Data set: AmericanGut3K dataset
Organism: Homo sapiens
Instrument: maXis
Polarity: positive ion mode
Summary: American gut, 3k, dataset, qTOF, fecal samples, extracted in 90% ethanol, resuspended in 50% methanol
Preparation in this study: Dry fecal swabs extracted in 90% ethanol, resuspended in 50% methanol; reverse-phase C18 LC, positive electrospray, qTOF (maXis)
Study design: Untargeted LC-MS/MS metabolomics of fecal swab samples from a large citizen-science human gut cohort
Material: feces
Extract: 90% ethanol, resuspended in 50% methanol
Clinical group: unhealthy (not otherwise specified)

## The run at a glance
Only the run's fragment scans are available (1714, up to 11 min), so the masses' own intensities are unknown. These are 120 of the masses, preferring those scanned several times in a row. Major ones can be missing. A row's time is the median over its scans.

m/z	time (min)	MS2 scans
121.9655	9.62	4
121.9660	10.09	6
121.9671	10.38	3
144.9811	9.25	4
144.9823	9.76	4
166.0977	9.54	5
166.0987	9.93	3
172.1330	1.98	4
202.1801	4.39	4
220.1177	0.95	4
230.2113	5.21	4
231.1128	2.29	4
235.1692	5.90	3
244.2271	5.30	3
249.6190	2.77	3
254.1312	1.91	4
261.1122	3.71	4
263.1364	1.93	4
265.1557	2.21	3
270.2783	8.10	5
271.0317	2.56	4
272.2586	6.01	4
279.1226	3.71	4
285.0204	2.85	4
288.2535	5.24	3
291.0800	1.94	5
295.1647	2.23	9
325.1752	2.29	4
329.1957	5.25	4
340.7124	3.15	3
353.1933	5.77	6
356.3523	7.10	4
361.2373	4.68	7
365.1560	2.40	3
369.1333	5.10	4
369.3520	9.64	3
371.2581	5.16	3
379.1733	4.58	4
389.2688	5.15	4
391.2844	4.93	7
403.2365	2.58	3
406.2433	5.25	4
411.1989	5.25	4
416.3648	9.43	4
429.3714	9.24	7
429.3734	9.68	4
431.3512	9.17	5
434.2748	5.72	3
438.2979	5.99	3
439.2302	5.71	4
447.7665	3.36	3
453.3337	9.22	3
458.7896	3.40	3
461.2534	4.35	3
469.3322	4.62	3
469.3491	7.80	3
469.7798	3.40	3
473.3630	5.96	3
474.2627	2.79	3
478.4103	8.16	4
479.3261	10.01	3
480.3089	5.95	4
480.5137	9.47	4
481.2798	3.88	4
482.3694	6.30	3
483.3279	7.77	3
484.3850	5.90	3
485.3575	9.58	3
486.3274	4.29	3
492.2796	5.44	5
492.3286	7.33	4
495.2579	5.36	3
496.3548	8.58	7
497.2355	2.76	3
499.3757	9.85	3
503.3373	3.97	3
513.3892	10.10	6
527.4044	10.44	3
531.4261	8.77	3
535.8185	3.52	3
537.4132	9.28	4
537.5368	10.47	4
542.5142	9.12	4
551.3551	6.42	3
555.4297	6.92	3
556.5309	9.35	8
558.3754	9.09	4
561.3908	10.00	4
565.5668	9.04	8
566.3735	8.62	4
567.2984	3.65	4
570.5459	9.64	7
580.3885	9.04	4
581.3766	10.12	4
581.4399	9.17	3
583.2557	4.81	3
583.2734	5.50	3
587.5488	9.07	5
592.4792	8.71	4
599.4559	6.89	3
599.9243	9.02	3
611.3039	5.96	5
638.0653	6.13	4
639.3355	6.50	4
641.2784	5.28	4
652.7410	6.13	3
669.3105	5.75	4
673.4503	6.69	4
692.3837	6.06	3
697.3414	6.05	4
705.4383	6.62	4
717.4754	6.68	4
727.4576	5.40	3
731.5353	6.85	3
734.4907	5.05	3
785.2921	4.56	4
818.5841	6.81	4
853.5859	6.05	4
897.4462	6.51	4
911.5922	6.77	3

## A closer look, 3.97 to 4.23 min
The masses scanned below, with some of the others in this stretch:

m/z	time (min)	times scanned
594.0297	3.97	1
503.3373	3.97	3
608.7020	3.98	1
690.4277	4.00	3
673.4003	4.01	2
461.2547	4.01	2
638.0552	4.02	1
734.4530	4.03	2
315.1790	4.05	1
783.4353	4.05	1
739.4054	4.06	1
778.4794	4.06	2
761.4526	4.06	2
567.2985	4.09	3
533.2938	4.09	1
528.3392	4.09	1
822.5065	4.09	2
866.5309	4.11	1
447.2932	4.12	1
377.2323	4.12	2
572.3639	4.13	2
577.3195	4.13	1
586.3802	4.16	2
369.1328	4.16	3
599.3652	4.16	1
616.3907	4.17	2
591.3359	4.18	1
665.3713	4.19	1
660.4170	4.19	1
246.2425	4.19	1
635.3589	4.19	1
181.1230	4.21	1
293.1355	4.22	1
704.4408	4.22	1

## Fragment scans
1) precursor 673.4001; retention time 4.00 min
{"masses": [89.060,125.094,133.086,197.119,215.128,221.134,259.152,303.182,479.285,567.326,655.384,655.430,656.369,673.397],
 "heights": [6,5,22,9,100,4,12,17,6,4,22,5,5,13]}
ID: Tentative composition C31H61O15+. This scan alone may not settle the call.
Chance of each structure for C31H60O15 [M+H]+: C#CCOCCOCCOCCOCCOCCOCCOCCOCCOCCOCCOCCOCCOCCOCCO 0.10 | none of these 0.90

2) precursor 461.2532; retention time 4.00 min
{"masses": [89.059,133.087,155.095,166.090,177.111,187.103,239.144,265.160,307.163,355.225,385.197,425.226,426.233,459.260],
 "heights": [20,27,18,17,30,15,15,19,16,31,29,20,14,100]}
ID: Tentative composition C26H37O7+. This scan alone may not settle the call.

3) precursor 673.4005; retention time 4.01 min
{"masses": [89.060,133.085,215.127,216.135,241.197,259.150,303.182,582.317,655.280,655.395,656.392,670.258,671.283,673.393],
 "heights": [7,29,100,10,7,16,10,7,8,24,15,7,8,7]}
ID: Tentative composition C31H61O15+. This scan alone may not settle the call.
Chance of each structure for C31H60O15 [M+H]+: C#CCOCCOCCOCCOCCOCCOCCOCCOCCOCCOCCOCCOCCOCCOCCO 0.10 | none of these 0.90

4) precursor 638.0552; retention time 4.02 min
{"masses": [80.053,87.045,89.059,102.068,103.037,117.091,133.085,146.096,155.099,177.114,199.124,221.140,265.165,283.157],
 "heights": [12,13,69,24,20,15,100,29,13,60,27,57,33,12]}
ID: Fragments with one fitting formula: 146.096 C10H12N+, 89.059 C4H9O2+. Commonly read as 89.059 (polyethylene glycol unit), though other structures fit.

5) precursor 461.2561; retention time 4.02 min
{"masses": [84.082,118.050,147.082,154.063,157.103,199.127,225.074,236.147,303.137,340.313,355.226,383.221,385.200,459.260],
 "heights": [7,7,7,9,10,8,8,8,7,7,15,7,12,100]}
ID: Fragments with one fitting formula: 118.050 C4H8NO3+.

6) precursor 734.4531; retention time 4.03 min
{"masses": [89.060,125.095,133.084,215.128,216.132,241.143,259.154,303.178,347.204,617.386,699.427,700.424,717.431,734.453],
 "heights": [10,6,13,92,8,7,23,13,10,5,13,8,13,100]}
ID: Assigned product ions: 303.178 C15H27O6+, 259.154 C13H23O5+, 215.128 C11H19O4+, 89.060 C4H9O2+. C33H68NO16+; most likely C33H64O16 as [M+NH4]+. No structure assigned.

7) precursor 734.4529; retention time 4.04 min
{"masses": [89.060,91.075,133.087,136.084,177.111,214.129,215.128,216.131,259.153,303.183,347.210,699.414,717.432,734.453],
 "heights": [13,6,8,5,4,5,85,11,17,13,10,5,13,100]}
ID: Peaks explained: 699.414 C33H63O15+, 259.153 C13H23O5+, 215.128 C11H19O4+, 177.111 C8H17O4+, 91.075 C4H11O2+, 89.060 C4H9O2+. C33H68NO16+; most likely C33H64O16 as [M+NH4]+. No structure assigned.
Chance of each structure for C33H64O16 [M+NH4]+: O=C(O)CCCCCCCC(=O)OCCOCCOCCOCCOCCOCCOCCOCCOCCOCCOCCOCCO (in silico) 0.19 | none of these 0.81

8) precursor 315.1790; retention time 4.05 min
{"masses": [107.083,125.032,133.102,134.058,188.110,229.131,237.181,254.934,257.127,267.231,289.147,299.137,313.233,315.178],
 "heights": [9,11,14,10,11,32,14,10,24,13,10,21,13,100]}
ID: Unknown.

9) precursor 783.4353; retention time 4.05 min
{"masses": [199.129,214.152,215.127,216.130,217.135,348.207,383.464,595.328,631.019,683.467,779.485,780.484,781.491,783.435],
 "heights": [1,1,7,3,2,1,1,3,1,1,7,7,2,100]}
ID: Ion formula C35H68NaO17+; adduct and structure open. This ion alone may not settle the call.

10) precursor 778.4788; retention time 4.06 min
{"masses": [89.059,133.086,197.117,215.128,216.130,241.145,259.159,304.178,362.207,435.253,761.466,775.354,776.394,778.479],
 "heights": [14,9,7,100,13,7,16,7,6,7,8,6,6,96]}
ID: C35H72NO17+; most likely C35H68O17 as [M+NH4]+. No structure assigned. This scan alone may not settle the call.
Chance of each structure for C35H68O17 [M+NH4]+: O=C(O)CCCCCCCC(=O)OCCOCCOCCOCCOCCOCCOCCOCCOCCOCCOCCOCCOCCO (in silico) 0.18 | none of these 0.82

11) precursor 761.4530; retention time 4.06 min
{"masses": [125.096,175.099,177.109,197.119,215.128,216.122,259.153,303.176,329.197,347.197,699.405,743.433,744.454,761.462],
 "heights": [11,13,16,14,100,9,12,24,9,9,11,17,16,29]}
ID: Comes out with scan 10, and the two masses fit one molecule, C35H68O17, as [M+NH4]+ there and [M+H]+ here. So this ion is probably C35H69O17+.
Chance of each structure for C35H68O17 [M+H]+: O=C(O)CCCCCCCC(=O)OCCOCCOCCOCCOCCOCCOCCOCCOCCOCCOCCOCCOCCO (in silico) 0.15 | none of these 0.85

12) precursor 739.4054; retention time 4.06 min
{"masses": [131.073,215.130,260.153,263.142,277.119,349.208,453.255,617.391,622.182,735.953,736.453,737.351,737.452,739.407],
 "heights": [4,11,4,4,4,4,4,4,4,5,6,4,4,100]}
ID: Appears at about the same time as scan 6, and together they fit one molecule, C33H64O16, as [M+NH4]+ there and [M+Na]+ here. The ion is then C33H64NaO16+.

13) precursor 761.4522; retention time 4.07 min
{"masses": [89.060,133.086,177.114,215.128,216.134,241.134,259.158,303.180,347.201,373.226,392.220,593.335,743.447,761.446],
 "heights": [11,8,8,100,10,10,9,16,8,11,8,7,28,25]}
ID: Elutes with scan 10, and the two masses fit one molecule, C35H68O17, as [M+NH4]+ there and [M+H]+ here. That would make the ion C35H69O17+.
Chance of each structure for C35H68O17 [M+H]+: O=C(O)CCCCCCCC(=O)OCCOCCOCCOCCOCCOCCOCCOCCOCCOCCOCCOCCOCCO (in silico) 0.15 | none of these 0.85

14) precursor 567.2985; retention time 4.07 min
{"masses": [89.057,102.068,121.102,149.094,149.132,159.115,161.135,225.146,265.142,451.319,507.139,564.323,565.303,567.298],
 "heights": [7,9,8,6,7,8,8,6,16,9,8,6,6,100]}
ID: Tentative composition C30H47O8S+.

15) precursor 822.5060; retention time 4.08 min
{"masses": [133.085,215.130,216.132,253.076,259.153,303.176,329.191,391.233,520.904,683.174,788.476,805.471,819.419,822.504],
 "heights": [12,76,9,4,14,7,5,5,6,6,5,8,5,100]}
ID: Ion formula C37H76NO18+; adduct and structure open. This scan alone may not settle the call.

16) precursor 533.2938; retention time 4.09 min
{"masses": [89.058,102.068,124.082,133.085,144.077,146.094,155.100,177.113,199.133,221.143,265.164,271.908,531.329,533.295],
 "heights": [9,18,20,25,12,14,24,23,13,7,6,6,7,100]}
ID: Tentative composition C26H45O11+. This scan alone may not settle the call.

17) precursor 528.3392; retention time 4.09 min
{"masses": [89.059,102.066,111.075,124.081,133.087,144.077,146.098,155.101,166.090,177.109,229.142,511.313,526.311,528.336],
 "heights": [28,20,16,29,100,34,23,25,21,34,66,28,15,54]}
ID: Neutral losses: NH3 to 511.313. Tentative composition C24H50NO11+. This scan alone may not settle the call.

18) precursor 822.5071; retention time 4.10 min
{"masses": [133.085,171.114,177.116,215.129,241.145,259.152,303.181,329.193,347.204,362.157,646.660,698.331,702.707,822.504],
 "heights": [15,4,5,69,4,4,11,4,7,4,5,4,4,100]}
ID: C37H76NO18+; most likely C37H72O18 as [M+NH4]+. No structure assigned. This scan alone may not settle the call.
Chance of each structure for C37H72O18 [M+NH4]+: O=C(O)CCCCCCCC(=O)OCCOCCOCCOCCOCCOCCOCCOCCOCCOCCOCCOCCOCCOCCO (in silico) 0.16 | none of these 0.84

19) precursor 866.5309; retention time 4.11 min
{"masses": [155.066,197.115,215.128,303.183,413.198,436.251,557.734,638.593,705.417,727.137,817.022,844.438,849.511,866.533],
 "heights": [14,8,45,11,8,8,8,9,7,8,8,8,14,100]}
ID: Ion formula C39H80NO19+; adduct and structure open. This scan alone may not settle the call.

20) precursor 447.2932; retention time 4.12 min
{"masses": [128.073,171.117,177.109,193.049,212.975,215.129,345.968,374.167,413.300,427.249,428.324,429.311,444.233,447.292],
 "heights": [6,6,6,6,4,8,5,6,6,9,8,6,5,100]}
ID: Tentative composition C21H44NaO8+. This ion alone may not settle the call.

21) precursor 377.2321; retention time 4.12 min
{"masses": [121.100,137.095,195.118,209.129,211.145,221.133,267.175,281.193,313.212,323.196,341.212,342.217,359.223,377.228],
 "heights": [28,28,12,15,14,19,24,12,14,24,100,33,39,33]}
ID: Neutral losses: 2 H2O to 341.212. C22H33O5+; most likely C22H32O5 as [M+H]+. No structure assigned.

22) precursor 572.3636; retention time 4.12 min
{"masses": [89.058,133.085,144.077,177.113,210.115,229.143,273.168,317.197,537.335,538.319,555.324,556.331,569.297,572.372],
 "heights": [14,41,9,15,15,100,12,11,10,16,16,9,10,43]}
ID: Tentative composition C26H54NO12+. This scan alone may not settle the call.

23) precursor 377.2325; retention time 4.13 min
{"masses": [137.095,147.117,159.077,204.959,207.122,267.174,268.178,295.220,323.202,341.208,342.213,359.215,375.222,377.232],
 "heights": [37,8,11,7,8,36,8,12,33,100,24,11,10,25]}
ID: C22H33O5+; most likely C22H32O5 as [M+H]+. No structure assigned.

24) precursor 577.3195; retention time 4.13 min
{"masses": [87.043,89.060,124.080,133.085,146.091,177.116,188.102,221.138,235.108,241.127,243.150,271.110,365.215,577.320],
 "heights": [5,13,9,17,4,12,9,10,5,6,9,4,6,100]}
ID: Tentative composition C28H49O12+. This scan alone may not settle the call.

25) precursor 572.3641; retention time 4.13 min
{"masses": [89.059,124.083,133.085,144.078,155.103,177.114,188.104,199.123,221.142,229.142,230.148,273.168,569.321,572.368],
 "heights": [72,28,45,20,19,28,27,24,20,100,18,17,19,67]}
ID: Fragments with one fitting formula: 89.059 C4H9O2+. Commonly read as 89.059 (polyethylene glycol unit), though other structures fit.

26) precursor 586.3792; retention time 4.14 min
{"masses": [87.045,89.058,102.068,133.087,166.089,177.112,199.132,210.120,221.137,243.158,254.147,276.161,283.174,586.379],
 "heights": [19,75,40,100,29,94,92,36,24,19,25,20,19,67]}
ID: Tentative composition C27H56NO12+. This scan alone may not settle the call.

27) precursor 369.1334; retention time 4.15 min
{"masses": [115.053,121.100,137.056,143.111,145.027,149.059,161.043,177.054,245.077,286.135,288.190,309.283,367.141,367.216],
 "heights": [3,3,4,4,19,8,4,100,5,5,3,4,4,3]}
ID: Fragments: 177.054 C10H9O3+, 145.027 C9H5O2+. C21H21O6+; most likely C21H20O6 as [M+H]+. No structure assigned.

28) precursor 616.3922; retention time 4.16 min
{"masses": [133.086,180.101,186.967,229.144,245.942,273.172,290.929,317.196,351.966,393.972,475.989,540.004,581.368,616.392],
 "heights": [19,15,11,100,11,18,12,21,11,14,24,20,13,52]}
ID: C28H58NO13+; most likely C28H54O13 as [M+NH4]+. No structure assigned. This scan alone may not settle the call.

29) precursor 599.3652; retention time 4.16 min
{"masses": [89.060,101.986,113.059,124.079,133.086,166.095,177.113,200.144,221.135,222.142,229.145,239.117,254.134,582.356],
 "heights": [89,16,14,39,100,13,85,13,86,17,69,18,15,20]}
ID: Elutes with scan 28, and the two masses fit one molecule, C28H54O13, as [M+NH4]+ there and [M+H]+ here. The ion is then C28H55O13+.

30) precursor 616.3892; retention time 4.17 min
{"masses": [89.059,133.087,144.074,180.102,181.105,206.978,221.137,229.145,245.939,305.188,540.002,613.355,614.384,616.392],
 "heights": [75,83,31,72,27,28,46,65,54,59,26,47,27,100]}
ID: Tentative composition C28H58NO13+. This scan alone may not settle the call.

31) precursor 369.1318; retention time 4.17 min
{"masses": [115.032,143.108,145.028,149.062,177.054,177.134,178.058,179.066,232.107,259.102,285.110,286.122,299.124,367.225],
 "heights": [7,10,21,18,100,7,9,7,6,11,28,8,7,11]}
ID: Fragment formulas: 177.054 C10H9O3+, 145.028 C9H5O2+. C21H21O6+; most likely C21H20O6 as [M+H]+. No structure assigned.
Chance of each structure for C21H20O6 [M+H]+: curcumin, COc1cc(C=CC(=O)CC(=O)C=Cc2ccc(O)c(OC)c2)ccc1O 0.07 | COc1ccc(C=CC(=O)CC(=O)C=Cc2cccc(O)c2OC)cc1O 0.05 | COc1cc(C=CC(=O)OCC(=O)C=Cc2ccc(O)c(C)c2)ccc1O 0.04 | COc1ccc(C=CC(=O)C=C(O)C=Cc2ccc(OC)c(O)c2)cc1O 0.04 | 1,7-bis(3-hydroxy-4-methoxyphenyl)hepta-1,6-diene-3,5-dione, COc1ccc(C=CC(=O)CC(=O)C=Cc2ccc(OC)c(O)c2)cc1O 0.04 | none of these 0.76

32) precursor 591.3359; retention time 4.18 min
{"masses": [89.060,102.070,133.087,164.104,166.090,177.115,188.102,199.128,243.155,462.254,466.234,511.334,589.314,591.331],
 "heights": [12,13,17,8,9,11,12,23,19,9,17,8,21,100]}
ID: Fragments with one fitting formula: 89.060 C4H9O2+. Commonly read as 89.060 (polyethylene glycol unit), though other structures fit.

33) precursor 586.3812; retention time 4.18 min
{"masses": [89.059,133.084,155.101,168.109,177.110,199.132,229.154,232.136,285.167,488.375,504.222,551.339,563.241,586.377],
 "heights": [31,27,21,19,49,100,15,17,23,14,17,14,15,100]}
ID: Tentative composition C27H56NO12+. This scan alone may not settle the call.

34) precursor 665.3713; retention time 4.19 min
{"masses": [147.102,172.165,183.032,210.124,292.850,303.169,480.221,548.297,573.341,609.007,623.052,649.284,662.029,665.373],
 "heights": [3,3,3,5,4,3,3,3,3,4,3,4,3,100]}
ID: Tentative composition C32H57O14+. This scan alone may not settle the call.

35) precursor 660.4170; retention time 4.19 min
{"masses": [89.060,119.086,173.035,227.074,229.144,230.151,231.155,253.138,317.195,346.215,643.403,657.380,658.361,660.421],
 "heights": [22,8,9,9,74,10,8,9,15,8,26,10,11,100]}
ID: Fragments with one fitting formula: 119.086 C9H11+, 89.060 C4H9O2+. Commonly read as 89.060 (polyethylene glycol unit), though other structures fit.

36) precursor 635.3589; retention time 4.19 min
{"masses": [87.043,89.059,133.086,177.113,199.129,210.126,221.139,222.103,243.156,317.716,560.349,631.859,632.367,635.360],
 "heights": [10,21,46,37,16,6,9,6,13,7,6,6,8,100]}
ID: C29H56NaO13+; most likely C29H56O13 as [M+Na]+. No structure assigned. This ion alone may not settle the call.

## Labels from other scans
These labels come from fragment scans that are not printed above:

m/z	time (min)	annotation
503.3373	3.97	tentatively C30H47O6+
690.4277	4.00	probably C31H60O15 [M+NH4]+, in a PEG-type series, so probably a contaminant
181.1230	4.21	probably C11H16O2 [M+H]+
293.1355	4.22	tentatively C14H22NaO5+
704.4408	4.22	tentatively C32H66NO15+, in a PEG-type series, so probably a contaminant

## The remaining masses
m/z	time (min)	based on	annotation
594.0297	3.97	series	likely a PEG-type polymer or detergent, one of a series with steps of C2H4O
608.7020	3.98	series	likely a PEG-type polymer or detergent, one of a series with steps of C2H4O
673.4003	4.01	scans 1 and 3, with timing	probably [M+H]+ of the molecule that gives 690.4277 (C31H60O15), in a PEG-type series, so probably a contaminant
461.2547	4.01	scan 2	tentatively C26H37O7+
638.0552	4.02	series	likely a PEG-type polymer or detergent, one of a series with steps of C2H4O
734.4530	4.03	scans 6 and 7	probably C33H64O16 [M+NH4]+, in a PEG-type series, so probably a contaminant
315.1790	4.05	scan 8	unknown
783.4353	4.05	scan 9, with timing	probably [M+Na]+ of the molecule that gives 761.4526 (C35H68O17)
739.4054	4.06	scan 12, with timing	probably [M+Na]+ of the molecule that gives 734.4530 (C33H64O16), in a PEG-type series, so probably a contaminant
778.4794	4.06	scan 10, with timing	probably [M+NH4]+ of the molecule that gives 761.4526 (C35H68O17)
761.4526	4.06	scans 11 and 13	probably C35H68O17 [M+H]+
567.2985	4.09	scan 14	tentatively C30H47O8S+
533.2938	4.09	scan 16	tentatively C26H45O11+
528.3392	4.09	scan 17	tentatively C24H50NO11+, in a PEG-type series, so probably a contaminant
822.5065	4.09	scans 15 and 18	probably C37H72O18 [M+NH4]+, in a PEG-type series, so probably a contaminant
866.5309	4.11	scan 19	probably C39H80NO19+, in a PEG-type series, so probably a contaminant
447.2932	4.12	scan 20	tentatively C21H44NaO8+
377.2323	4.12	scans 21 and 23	probably C22H32O5 [M+H]+
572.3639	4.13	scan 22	tentatively C26H54NO12+, in a PEG-type series, so probably a contaminant
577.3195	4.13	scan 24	tentatively C28H49O12+
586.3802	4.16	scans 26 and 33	tentatively C27H56NO12+
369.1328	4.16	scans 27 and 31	probably C21H20O6 [M+H]+
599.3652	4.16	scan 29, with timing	probably [M+H]+ of the molecule that gives 616.3907 (C28H54O13), in a PEG-type series, so probably a contaminant
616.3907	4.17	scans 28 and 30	probably C28H54O13 [M+NH4]+, in a PEG-type series, so probably a contaminant
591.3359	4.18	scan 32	unknown
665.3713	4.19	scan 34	tentatively C32H57O14+
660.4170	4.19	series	likely a PEG-type polymer or detergent, one of a series with steps of C2H4O
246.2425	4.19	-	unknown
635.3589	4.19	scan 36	probably C29H56O13 [M+Na]+

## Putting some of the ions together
- At 4.00 min, 2 masses probably come from one molecule, C31H60O15, in a PEG-type series, so probably a contaminant: 690.4277 [M+NH4]+ and 673.4003 [M+H]+.
- At 4.03 min, 2 masses probably come from one molecule, C33H64O16, in a PEG-type series, so probably a contaminant: 734.4530 [M+NH4]+ and 739.4054 [M+Na]+.
- At 4.06 min, 3 masses probably come from one molecule, C35H68O17: 761.4526 [M+H]+, 783.4353 [M+Na]+ and 778.4794 [M+NH4]+.
- At 4.17 min, 2 masses probably come from one molecule, C28H54O13, in a PEG-type series, so probably a contaminant: 616.3907 [M+NH4]+ and 599.3652 [M+H]+.